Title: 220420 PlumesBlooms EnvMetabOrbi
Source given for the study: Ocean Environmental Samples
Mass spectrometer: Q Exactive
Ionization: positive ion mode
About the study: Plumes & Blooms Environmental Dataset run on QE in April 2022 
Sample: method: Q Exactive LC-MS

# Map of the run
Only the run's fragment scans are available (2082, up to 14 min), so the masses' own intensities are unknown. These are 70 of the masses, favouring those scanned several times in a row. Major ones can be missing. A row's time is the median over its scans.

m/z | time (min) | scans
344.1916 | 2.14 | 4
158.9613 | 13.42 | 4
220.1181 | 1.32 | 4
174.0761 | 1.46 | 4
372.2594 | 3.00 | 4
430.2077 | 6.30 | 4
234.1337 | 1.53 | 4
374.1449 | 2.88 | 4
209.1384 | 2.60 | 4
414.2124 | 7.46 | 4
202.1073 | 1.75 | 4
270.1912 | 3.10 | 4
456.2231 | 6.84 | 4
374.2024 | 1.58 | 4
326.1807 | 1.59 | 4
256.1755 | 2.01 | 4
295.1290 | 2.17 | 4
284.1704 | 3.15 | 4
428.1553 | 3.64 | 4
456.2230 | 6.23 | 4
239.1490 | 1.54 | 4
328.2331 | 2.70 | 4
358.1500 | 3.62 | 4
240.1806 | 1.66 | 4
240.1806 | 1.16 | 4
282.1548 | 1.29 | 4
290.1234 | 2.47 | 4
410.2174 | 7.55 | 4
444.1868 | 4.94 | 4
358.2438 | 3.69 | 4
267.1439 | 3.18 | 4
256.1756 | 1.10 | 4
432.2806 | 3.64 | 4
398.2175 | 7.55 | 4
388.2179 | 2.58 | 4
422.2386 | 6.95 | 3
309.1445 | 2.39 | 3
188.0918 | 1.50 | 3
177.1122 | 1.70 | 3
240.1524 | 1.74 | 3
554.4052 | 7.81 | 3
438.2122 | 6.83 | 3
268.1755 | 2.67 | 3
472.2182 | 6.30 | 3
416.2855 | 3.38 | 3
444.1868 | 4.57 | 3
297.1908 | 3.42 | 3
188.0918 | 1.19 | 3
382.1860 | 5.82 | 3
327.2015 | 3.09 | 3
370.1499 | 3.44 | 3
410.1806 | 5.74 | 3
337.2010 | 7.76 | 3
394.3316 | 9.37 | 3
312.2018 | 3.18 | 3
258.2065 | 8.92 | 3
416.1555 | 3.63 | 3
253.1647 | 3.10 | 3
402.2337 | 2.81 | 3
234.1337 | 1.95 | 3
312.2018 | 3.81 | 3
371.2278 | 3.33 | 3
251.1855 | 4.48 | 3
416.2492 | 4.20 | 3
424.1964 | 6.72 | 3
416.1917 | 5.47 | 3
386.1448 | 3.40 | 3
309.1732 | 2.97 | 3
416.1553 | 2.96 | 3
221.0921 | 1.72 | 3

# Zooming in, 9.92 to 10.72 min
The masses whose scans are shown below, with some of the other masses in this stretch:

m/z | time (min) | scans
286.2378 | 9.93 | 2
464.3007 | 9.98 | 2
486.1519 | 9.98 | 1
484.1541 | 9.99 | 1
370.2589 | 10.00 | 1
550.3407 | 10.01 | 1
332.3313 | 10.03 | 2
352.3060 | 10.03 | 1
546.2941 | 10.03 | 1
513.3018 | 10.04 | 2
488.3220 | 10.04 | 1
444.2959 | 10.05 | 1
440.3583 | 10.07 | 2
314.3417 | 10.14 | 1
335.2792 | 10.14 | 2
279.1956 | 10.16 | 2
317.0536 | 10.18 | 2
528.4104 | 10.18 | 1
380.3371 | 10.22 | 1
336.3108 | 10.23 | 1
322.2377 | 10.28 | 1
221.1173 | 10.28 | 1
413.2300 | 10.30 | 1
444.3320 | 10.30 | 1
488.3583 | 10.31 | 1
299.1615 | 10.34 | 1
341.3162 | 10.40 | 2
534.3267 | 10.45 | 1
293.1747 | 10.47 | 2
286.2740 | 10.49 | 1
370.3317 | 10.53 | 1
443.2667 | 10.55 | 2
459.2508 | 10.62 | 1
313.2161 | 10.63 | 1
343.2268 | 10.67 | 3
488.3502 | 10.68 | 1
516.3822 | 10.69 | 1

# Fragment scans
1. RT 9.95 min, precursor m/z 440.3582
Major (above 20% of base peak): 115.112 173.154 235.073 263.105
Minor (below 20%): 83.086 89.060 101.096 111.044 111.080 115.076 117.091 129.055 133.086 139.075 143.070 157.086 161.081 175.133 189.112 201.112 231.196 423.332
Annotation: Ion C22H50NO7+, likely [M+NH4]+ of C22H46O7; structure open.

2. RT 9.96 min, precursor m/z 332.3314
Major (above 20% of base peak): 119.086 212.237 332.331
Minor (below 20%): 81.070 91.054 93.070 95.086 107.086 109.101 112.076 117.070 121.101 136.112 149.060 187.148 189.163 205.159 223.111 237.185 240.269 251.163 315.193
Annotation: [M]+ of C23H42N; a weak lead is dodecyl-[(4-ethylphenyl)methyl]-dimethylazanium, CCCCCCCCCCCC[N+](C)(C)Cc1ccc(CC)cc1 or something close to it. Class: Benzene and substituted derivatives.
Peak formulas, by exact mass: 332.331: precursor | 212.237: C14H30N+ | 121.101: C9H13+ | 119.086: C9H11+ | 109.101: C8H13+ | 95.086: C7H11+ | 91.054: C7H7+

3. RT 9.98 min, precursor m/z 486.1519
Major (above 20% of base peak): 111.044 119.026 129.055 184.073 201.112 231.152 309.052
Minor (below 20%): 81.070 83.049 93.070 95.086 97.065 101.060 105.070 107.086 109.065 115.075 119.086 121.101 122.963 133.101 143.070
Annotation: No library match. Formula: undetermined. Fragments with one fitting formula: 143.070 C7H11O3+, 133.101 C10H13+, 129.055 C6H9O3+, 121.101 C9H13+, 119.086 C9H11+, 115.075 C6H11O2+, 111.044 C6H7O2+, 109.065 C7H9O+, 107.086 C8H11+, 105.070 C8H9+, 101.060 C5H9O2+, 97.065 C6H9O+, 95.086 C7H11+, 93.070 C7H9+, 83.049 C5H7O+, 81.070 C6H9+.

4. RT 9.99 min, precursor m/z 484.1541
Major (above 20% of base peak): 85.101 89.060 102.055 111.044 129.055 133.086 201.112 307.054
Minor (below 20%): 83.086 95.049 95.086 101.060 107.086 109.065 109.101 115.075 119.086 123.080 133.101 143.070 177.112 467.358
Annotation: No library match. Formula: undetermined. Fragments with one fitting formula: 143.070 C7H11O3+, 133.101 C10H13+, 133.086 C6H13O3+, 129.055 C6H9O3+, 123.080 C8H11O+, 119.086 C9H11+, 115.075 C6H11O2+, 111.044 C6H7O2+, 109.101 C8H13+, 109.065 C7H9O+, 107.086 C8H11+, 102.055 C4H8NO2+, 101.060 C5H9O2+, 95.086 C7H11+, 95.049 C6H7O+, 89.060 C4H9O2+, 85.101 C6H13+, 83.086 C6H11+. Commonly read as 133.086 (polyethylene glycol unit), 89.060 (polyethylene glycol unit), though other structures fit.

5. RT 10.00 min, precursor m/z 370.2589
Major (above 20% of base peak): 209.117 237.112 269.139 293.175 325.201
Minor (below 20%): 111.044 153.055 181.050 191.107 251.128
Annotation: Best ion formula, uncertain: C20H36NO5+.
Peak formulas, by exact mass: 325.201: C18H29O5+ (C2H7N lost) | 293.175: C17H25O4+ | 269.139: C14H21O5+ | 209.117: C12H17O3+

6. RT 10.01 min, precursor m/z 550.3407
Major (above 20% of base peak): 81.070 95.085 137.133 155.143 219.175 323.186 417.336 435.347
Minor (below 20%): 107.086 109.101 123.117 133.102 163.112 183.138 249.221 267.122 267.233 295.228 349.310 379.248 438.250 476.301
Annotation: Ion C27H52NO8S+, likely [M+NH4]+ of C27H48O8S; structure open.
Peak formulas, by exact mass: 349.310: C23H41O2+ | 295.228: C18H31O3+ | 267.233: C17H31O2+ | 249.221: C17H29O+ | 219.175: C15H23O+ | 183.138: C11H19O2+ | 163.112: C11H15O+ | 155.143: C10H19O+ | 137.133: C10H17+ | 133.102: C10H13+ | 123.117: C9H15+ | 109.101: C8H13+ | 107.086: C8H11+ | 95.085: C7H11+ | 81.070: C6H9+

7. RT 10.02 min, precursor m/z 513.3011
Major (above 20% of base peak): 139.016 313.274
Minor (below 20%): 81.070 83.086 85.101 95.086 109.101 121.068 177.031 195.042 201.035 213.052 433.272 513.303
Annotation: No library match. Formula candidates: C29H46NaO4S+ 0.15. Fragments with one fitting formula: 95.086 C7H11+.

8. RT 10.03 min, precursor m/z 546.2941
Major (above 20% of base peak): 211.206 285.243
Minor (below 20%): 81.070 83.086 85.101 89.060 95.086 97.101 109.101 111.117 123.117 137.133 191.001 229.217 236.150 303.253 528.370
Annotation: Tentatively the lipid SQMG 14:0 (C23H44O11S, [M+NH4]+).
Peak formulas, by exact mass: 303.253: C17H35O4+ | 285.243: C17H33O3+ | 236.150: C10H22NO5+ | 229.217: C14H29O2+ | 211.206: C14H27O+ | 123.117: C9H15+ | 111.117: C8H15+ | 109.101: C8H13+ | 97.101: C7H13+ | 95.086: C7H11+ | 85.101: C6H13+ | 81.070: C6H9+

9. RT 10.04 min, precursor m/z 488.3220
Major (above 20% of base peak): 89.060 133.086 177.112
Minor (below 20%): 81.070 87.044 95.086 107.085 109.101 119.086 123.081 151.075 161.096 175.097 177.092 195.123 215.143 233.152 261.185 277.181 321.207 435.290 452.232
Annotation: Best ion formula, uncertain: C25H46NO8+.
Peak formulas, by exact mass: 261.185: C17H25O2+ | 215.143: C15H19O+ | 195.123: C8H19O5+ | 177.112: C8H17O4+ | 175.097: C8H15O4+ | 133.086: C6H13O3+ | 107.085: C8H11+ | 95.086: C7H11+ | 89.060: C4H9O2+ | 87.044: C4H7O2+

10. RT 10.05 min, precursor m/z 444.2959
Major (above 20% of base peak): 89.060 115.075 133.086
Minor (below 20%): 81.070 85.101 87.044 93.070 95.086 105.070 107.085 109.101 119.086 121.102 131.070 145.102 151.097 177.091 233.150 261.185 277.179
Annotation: Ion C23H42NO7+, likely [M+NH4]+ of C23H38O7; structure open. A better scan would help confirm this.
Peak formulas, by exact mass: 133.086: C6H13O3+ | 115.075: C6H11O2+ | 89.060: C4H9O2+ | 87.044: C4H7O2+ | 85.101: C6H13+

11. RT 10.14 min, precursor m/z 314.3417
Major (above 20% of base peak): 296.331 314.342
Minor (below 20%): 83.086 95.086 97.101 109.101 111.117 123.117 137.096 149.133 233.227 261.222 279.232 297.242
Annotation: Likely the lipid SPB 20:0;O (C20H43NO, [M+H]+).
Peak formulas, by exact mass: 314.342: precursor | 296.331: C20H42N+ (H2O lost) | 109.101: C8H13+ | 97.101: C7H13+ | 83.086: C6H11+

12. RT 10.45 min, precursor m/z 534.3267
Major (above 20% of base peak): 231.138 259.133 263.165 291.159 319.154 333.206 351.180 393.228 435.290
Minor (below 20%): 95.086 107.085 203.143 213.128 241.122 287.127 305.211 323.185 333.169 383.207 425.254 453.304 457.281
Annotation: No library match. Formula: undetermined. Fragments with one fitting formula: 107.085 C8H11+, 95.086 C7H11+.

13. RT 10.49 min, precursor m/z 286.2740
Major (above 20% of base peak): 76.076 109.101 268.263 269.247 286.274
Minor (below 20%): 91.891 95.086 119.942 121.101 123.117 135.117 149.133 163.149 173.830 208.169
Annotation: [M+H]+ of C17H35NO2; a weak lead is N-(2-hydroxypropyl)tetradecanamide, CCCCCCCCCCCCCC(=O)NCC(C)O or something close to it. Class: Fatty Acyls.
Peak formulas, by exact mass: 286.274: precursor | 269.247: C17H33O2+ (NH3 lost) | 268.263: C17H34NO+ (H2O lost) | 149.133: C11H17+ | 135.117: C10H15+ | 123.117: C9H15+ | 121.101: C9H13+ | 109.101: C8H13+ | 95.086: C7H11+ | 76.076: C3H10NO+

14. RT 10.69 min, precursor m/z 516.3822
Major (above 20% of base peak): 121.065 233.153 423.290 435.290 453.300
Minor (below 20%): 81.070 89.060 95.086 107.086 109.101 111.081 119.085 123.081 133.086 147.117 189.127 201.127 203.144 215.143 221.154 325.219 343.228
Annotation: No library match. Formula: undetermined. Fragments with one fitting formula: 147.117 C11H15+, 123.081 C8H11O+, 121.065 C8H9O+, 119.085 C9H11+, 111.081 C7H11O+, 109.101 C8H13+, 107.086 C8H11+, 95.086 C7H11+, 89.060 C4H9O2+, 81.070 C6H9+. Commonly read as 89.060 (polyethylene glycol unit), though other structures fit.

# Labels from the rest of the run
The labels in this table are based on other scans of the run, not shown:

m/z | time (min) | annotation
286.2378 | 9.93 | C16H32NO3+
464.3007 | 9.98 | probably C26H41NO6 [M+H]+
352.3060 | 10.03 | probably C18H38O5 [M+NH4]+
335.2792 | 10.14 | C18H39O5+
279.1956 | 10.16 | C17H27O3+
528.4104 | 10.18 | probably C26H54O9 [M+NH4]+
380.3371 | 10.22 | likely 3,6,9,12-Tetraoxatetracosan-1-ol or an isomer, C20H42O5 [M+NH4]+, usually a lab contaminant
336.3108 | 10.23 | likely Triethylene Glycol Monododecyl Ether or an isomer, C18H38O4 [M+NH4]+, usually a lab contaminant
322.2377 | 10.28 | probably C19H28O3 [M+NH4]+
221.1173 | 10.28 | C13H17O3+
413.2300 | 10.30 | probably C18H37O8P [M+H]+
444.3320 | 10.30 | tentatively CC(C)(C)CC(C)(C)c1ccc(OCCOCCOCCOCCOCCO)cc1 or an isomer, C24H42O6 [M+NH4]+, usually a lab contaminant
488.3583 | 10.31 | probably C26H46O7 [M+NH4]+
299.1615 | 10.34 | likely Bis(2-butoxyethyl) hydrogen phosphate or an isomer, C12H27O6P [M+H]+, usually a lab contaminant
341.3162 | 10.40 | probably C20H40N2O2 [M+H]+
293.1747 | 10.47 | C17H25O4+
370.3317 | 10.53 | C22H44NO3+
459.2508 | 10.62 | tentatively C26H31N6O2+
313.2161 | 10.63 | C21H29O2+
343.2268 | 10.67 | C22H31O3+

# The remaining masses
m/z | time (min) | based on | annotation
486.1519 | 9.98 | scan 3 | no label
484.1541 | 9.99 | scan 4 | no label
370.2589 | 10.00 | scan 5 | tentatively C20H36NO5+
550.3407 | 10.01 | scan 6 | probably C27H48O8S [M+NH4]+
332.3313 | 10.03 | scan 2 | tentatively dodecyl-[(4-ethylphenyl)methyl]-dimethylazanium or an isomer, C23H42N [M]+, usually a lab contaminant
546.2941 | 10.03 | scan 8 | tentatively SQMG 14:0, C23H44O11S [M+NH4]+
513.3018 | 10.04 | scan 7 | no label
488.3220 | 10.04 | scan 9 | tentatively C25H46NO8+
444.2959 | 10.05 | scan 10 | probably C23H38O7 [M+NH4]+
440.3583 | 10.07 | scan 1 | probably C22H46O7 [M+NH4]+
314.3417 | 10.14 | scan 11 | likely SPB 20:0;O, C20H43NO [M+H]+
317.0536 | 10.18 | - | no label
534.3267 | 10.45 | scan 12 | no label
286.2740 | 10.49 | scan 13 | tentatively N-(2-hydroxypropyl)tetradecanamide or an isomer, C17H35NO2 [M+H]+, usually a lab contaminant
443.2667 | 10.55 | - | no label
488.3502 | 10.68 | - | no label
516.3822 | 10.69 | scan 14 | no label